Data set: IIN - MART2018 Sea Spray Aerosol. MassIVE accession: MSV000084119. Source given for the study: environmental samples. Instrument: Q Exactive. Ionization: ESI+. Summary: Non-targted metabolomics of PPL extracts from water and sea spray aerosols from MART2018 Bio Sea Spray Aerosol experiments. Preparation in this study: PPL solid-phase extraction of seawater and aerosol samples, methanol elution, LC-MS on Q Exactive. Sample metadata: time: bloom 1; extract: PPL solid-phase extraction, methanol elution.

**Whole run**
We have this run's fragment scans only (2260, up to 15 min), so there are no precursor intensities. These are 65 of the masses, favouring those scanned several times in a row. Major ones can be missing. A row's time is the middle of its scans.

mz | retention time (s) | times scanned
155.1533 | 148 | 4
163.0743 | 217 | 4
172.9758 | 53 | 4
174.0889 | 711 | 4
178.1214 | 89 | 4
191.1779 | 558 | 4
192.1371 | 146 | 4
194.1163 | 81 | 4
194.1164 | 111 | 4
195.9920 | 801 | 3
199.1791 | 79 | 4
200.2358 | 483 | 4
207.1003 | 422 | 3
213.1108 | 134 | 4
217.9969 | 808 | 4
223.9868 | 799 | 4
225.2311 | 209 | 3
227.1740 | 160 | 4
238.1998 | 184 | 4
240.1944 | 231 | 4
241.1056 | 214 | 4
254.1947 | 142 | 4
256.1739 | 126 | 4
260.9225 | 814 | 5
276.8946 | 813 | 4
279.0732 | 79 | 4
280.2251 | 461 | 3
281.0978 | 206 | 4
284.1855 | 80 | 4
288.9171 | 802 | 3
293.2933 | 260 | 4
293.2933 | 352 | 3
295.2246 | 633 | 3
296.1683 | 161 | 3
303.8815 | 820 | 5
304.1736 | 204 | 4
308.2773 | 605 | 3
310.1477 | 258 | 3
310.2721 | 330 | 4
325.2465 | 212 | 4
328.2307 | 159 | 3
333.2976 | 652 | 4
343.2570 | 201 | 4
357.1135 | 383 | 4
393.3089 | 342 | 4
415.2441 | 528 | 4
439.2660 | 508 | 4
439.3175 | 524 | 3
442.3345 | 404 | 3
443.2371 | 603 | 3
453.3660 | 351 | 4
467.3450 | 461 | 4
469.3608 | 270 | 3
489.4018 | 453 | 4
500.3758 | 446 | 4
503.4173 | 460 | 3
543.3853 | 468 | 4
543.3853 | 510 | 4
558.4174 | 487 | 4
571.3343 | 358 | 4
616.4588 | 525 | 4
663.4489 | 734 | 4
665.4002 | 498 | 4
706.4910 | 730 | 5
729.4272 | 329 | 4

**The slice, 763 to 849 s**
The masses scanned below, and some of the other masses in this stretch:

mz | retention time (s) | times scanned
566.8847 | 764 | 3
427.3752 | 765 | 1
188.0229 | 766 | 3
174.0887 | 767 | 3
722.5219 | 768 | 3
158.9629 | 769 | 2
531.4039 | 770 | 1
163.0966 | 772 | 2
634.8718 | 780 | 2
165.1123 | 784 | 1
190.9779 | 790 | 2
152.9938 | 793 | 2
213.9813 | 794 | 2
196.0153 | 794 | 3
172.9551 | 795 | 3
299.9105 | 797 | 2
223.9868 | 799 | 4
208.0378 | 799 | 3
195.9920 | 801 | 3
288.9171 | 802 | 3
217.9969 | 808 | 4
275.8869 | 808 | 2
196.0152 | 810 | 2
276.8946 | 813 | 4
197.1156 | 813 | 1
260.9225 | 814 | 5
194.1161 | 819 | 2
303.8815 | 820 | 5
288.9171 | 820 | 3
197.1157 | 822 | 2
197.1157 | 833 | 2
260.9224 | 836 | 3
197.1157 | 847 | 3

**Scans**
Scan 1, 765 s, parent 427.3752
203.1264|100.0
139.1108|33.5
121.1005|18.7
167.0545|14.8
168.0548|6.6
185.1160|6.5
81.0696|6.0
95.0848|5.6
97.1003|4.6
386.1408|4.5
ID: Ion C26H51O4+, likely [M+H]+ of C26H50O4; structure open. Confidence 0.97. Class: Fatty Acyls.
Candidates for C26H50O4 [M+H]+, with the chance of each:
- 0.23 bis (2ethylhexyl) sebacate, CCCCC(CC)COC(=O)CCCCCCCCC(=O)OCC(CC)CCCC
- 0.09 Dioctyl sebacate, CCCCCCCCOC(=O)CCCCCCCCC(=O)OCCCCCCCC
- 0.05 10-O-(2-ethylhexyl) 1-O-octyl decanedioate, CCCCCCCCOC(=O)CCCCCCCCC(=O)OCC(CC)CCCC
- 0.04 bis(6-methylheptyl) decanedioate, CC(C)CCCCCOC(=O)CCCCCCCCC(=O)OCCCCCC(C)C
- 0.59 none of these
Peak formulas, by exact mass:
- 203.1264 C10H19O4+
- 185.1160 C10H17O3+
- 139.1108 C9H15O+
- 121.1005 C9H13+
- 97.1003 C7H13+
- 95.0848 C7H11+
- 81.0696 C6H9+

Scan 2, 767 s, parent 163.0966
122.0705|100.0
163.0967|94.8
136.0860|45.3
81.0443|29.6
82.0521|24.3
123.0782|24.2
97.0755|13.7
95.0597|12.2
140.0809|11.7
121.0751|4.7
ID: Ion formula C8H11N4+; adduct and structure open. Confidence 1.00.
Peak formulas, by exact mass:
- 163.0967 C8H11N4+ precursor
- 136.0860 C7H10N3+ loss of HCN
- 123.0782 C6H9N3+•
- 122.0705 C6H8N3+ loss of C2H3N
- 121.0751 C7H9N2+ loss of CH2N2
- 97.0755 C5H9N2+ loss of C3H2N2
- 95.0597 C5H7N2+ loss of C3H4N2
- 81.0443 C4H5N2+ loss of C4H6N2

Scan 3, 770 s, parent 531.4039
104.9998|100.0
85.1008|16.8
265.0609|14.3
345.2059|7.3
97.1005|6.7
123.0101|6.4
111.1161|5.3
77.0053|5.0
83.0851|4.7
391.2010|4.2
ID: Ion C30H59O5S+, likely [M+H]+ of C30H58O5S; structure open. Confidence 0.96. Class: Carboxylic acids and derivatives.
Candidates for C30H58O5S [M+H]+, with the chance of each:
- 0.44 Didodecyl 3,3'-sulphinylbispropionate, CCCCCCCCCCCCOC(=O)CC[S+]([O-])CCC(=O)OCCCCCCCCCCCC
- 0.04 CCCCCCCCCCCCOC(=O)CCSCCC(=O)OCCCCCCC(O)CCCCC
- 0.03 CCCCCCCCCCCCOC(=O)CCSCC(O)C(=O)OCCCCCCCCCCCC
- 0.03 CCCCCCCCCCCCOC(=O)CCSCCC(=O)OCCCCCCCCCCCCO (in silico)
- 0.46 none of these
Peak formulas, by exact mass:
- 345.2059 C18H33O4S+
- 123.0101 C3H7O3S+
- 111.1161 C8H15+
- 104.9998 C3H5O2S+
- 97.1005 C7H13+
- 85.1008 C6H13+
- 83.0851 C6H11+
- 77.0053 C2H5OS+

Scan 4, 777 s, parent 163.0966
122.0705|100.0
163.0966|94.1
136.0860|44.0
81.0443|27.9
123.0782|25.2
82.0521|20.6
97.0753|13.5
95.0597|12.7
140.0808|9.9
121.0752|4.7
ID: Ion formula C8H11N4+; adduct and structure open. Confidence 1.00.
Peak formulas, by exact mass:
- 163.0966 C8H11N4+ precursor
- 136.0860 C7H10N3+ loss of HCN
- 123.0782 C6H9N3+•
- 122.0705 C6H8N3+ loss of C2H3N
- 121.0752 C7H9N2+ loss of CH2N2
- 97.0753 C5H9N2+ loss of C3H2N2
- 95.0597 C5H7N2+ loss of C3H4N2
- 81.0443 C4H5N2+ loss of C4H6N2

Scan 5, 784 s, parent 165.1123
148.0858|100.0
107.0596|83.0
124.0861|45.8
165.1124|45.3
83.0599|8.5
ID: Ion formula C8H13N4+; adduct and structure open. Confidence 1.00.
Peak formulas, by exact mass:
- 165.1124 C8H13N4+ precursor
- 148.0858 C8H10N3+ loss of NH3
- 124.0861 C6H10N3+ loss of C2H3N
- 107.0596 C6H7N2+ loss of C2H6N2
- 83.0599 C4H7N2+ loss of C4H6N2

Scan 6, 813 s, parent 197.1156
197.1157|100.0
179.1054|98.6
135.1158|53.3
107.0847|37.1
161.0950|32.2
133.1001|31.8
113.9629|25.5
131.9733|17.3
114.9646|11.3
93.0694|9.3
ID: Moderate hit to Loliolide, C1C(O)CC(C)(C)C2=CC(=O)OC12C; C11H16O3 as [M+H]+. The formula is firmer than the structure. Belongs to Organoheterocyclic compounds / Benzofurans.
Peak formulas, by exact mass:
- 197.1157 C11H17O3+ precursor
- 179.1054 C11H15O2+ loss of H2O
- 161.0950 C11H13O+ loss of 2 H2O
- 135.1158 C10H15+ loss of CH2O3
- 133.1001 C10H13+ loss of CH2O2 + H2O
- 107.0847 C8H11+ loss of C3H6O3
- 93.0694 C7H9+

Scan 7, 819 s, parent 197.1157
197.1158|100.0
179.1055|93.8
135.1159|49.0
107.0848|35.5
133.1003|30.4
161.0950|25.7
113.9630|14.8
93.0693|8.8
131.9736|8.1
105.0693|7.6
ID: C11H16O3, seen as [M+H]+. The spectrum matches Loliolide, CC1(C)CC(O)CC2(C)OC(=O)C=C12 (MSI level 2). Compound class: Organoheterocyclic compounds > Benzofurans.
Peak formulas, by exact mass:
- 197.1158 C11H17O3+ precursor
- 179.1055 C11H15O2+ loss of H2O
- 161.0950 C11H13O+ loss of 2 H2O
- 135.1159 C10H15+ loss of CH2O3
- 133.1003 C10H13+ loss of CH2O2 + H2O
- 107.0848 C8H11+ loss of C3H6O3
- 105.0693 C8H9+ loss of C3H8O3
- 93.0693 C7H9+

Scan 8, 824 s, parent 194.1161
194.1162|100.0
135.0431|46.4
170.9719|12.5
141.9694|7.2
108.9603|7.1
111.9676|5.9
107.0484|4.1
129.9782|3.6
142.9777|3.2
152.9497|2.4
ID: Ion formula C11H16NO2+; adduct and structure open. Confidence 0.96.
Candidates for C11H16NO2 [M]+, with the chance of each:
- 0.30 (4-carboxyphenyl)methyl-trimethylazanium, C[N+](C)(C)Cc1ccc(C(=O)O)cc1
- 0.70 none of these
Peak formulas, by exact mass:
- 194.1162 C11H16NO2+ precursor
- 135.0431 C8H7O2+ loss of C3H9N
- 107.0484 C7H7O+ loss of C4H9NO

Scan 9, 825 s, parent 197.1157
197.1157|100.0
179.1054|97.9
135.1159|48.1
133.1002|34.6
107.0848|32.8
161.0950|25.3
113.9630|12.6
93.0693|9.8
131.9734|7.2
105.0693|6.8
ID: Neutral formula C11H16O3 ([M+H]+); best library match Loliolide, SMILES CC1(C)CC(O)CC2(C)OC(=O)C=C12. Belongs to Organoheterocyclic compounds / Benzofurans.
Peak formulas, by exact mass:
- 197.1157 C11H17O3+ precursor
- 179.1054 C11H15O2+ loss of H2O
- 161.0950 C11H13O+ loss of 2 H2O
- 135.1159 C10H15+ loss of CH2O3
- 133.1002 C10H13+ loss of CH2O2 + H2O
- 107.0848 C8H11+ loss of C3H6O3
- 105.0693 C8H9+ loss of C3H8O3
- 93.0693 C7H9+

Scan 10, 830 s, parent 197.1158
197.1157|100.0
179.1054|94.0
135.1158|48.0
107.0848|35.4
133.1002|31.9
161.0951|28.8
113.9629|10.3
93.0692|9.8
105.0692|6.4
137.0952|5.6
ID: [M+H]+, C11H16O3, CC12CC(O)CC(C)(C)C1=CC(=O)O2, Loliolide [level 2]. Class: Organoheterocyclic compounds > Benzofurans.
Peak formulas, by exact mass:
- 197.1157 C11H17O3+ precursor
- 179.1054 C11H15O2+ loss of H2O
- 161.0951 C11H13O+ loss of 2 H2O
- 137.0952 C9H13O+ loss of C2H4O2
- 135.1158 C10H15+ loss of CH2O3
- 133.1002 C10H13+ loss of CH2O2 + H2O
- 107.0848 C8H11+ loss of C3H6O3
- 105.0692 C8H9+ loss of C3H8O3
- 93.0692 C7H9+

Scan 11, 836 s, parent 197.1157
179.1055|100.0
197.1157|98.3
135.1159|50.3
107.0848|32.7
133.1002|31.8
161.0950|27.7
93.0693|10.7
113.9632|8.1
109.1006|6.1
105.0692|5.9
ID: Level 2: Loliolide | C11H16O3 | [M+H]+ | CC1(C)CC(O)CC2(C)OC(=O)C=C12. Belongs to Organoheterocyclic compounds > Benzofurans.
Peak formulas, by exact mass:
- 197.1157 C11H17O3+ precursor
- 179.1055 C11H15O2+ loss of H2O
- 161.0950 C11H13O+ loss of 2 H2O
- 135.1159 C10H15+ loss of CH2O3
- 133.1002 C10H13+ loss of CH2O2 + H2O
- 109.1006 C8H13+ loss of C3H4O3
- 107.0848 C8H11+ loss of C3H6O3
- 105.0692 C8H9+ loss of C3H8O3
- 93.0693 C7H9+

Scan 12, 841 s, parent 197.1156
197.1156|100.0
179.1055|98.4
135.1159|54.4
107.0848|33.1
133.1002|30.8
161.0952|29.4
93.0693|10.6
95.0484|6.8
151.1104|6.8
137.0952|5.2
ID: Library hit: Loliolide; C11H16O3; [M+H]+; CC1(C)CC(O)CC2(C)OC(=O)C=C12. Class: Benzofurans.
Peak formulas, by exact mass:
- 197.1156 C11H17O3+ precursor
- 179.1055 C11H15O2+ loss of H2O
- 161.0952 C11H13O+ loss of 2 H2O
- 151.1104 C10H15O+ loss of CH2O2
- 137.0952 C9H13O+ loss of C2H4O2
- 135.1159 C10H15+ loss of CH2O3
- 133.1002 C10H13+ loss of CH2O2 + H2O
- 107.0848 C8H11+ loss of C3H6O3
- 95.0484 C6H7O+
- 93.0693 C7H9+

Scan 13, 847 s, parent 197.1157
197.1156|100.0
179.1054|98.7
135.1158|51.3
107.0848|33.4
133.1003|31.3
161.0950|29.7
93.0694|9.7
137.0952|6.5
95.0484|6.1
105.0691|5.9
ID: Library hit: Loliolide; C11H16O3; [M+H]+; CC1(C)CC(O)CC2(C)OC(=O)C=C12. Compound class: Organoheterocyclic compounds > Benzofurans.
Peak formulas, by exact mass:
- 197.1156 C11H17O3+ precursor
- 179.1054 C11H15O2+ loss of H2O
- 161.0950 C11H13O+ loss of 2 H2O
- 137.0952 C9H13O+ loss of C2H4O2
- 135.1158 C10H15+ loss of CH2O3
- 133.1003 C10H13+ loss of CH2O2 + H2O
- 107.0848 C8H11+ loss of C3H6O3
- 105.0691 C8H9+ loss of C3H8O3
- 95.0484 C6H7O+
- 93.0694 C7H9+

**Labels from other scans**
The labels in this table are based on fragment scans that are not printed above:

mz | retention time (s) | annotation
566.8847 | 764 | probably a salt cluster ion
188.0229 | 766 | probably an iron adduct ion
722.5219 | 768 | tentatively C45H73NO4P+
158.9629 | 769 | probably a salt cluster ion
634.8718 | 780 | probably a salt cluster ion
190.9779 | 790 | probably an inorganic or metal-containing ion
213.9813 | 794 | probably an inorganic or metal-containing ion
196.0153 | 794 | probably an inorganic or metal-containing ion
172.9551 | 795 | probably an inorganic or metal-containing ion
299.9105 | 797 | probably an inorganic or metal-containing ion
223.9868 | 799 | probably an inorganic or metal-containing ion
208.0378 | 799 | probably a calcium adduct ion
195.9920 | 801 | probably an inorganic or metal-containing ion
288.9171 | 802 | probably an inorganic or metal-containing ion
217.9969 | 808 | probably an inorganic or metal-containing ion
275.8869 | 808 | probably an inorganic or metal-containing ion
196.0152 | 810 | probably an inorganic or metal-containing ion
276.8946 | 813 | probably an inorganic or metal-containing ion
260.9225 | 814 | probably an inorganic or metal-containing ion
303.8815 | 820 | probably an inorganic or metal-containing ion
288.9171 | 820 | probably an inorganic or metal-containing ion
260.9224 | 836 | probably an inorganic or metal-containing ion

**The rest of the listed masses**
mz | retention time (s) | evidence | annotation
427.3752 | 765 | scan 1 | probably C26H50O4 [M+H]+
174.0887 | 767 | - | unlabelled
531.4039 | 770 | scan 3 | probably C30H58O5S [M+H]+
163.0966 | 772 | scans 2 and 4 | C8H11N4+
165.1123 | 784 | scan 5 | C8H13N4+
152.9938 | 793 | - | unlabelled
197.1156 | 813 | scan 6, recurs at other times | tentatively Loliolide or an isomer, C11H16O3 [M+H]+ (perhaps background, or a peak's tail)
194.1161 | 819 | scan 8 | C11H16NO2+
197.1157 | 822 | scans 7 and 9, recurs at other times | putatively Loliolide, C11H16O3 [M+H]+ (perhaps background, or a peak's tail)
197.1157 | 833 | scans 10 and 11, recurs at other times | putatively Loliolide, C11H16O3 [M+H]+ (perhaps background, or a peak's tail)
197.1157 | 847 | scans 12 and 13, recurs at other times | putatively Loliolide, C11H16O3 [M+H]+ (perhaps background, or a peak's tail)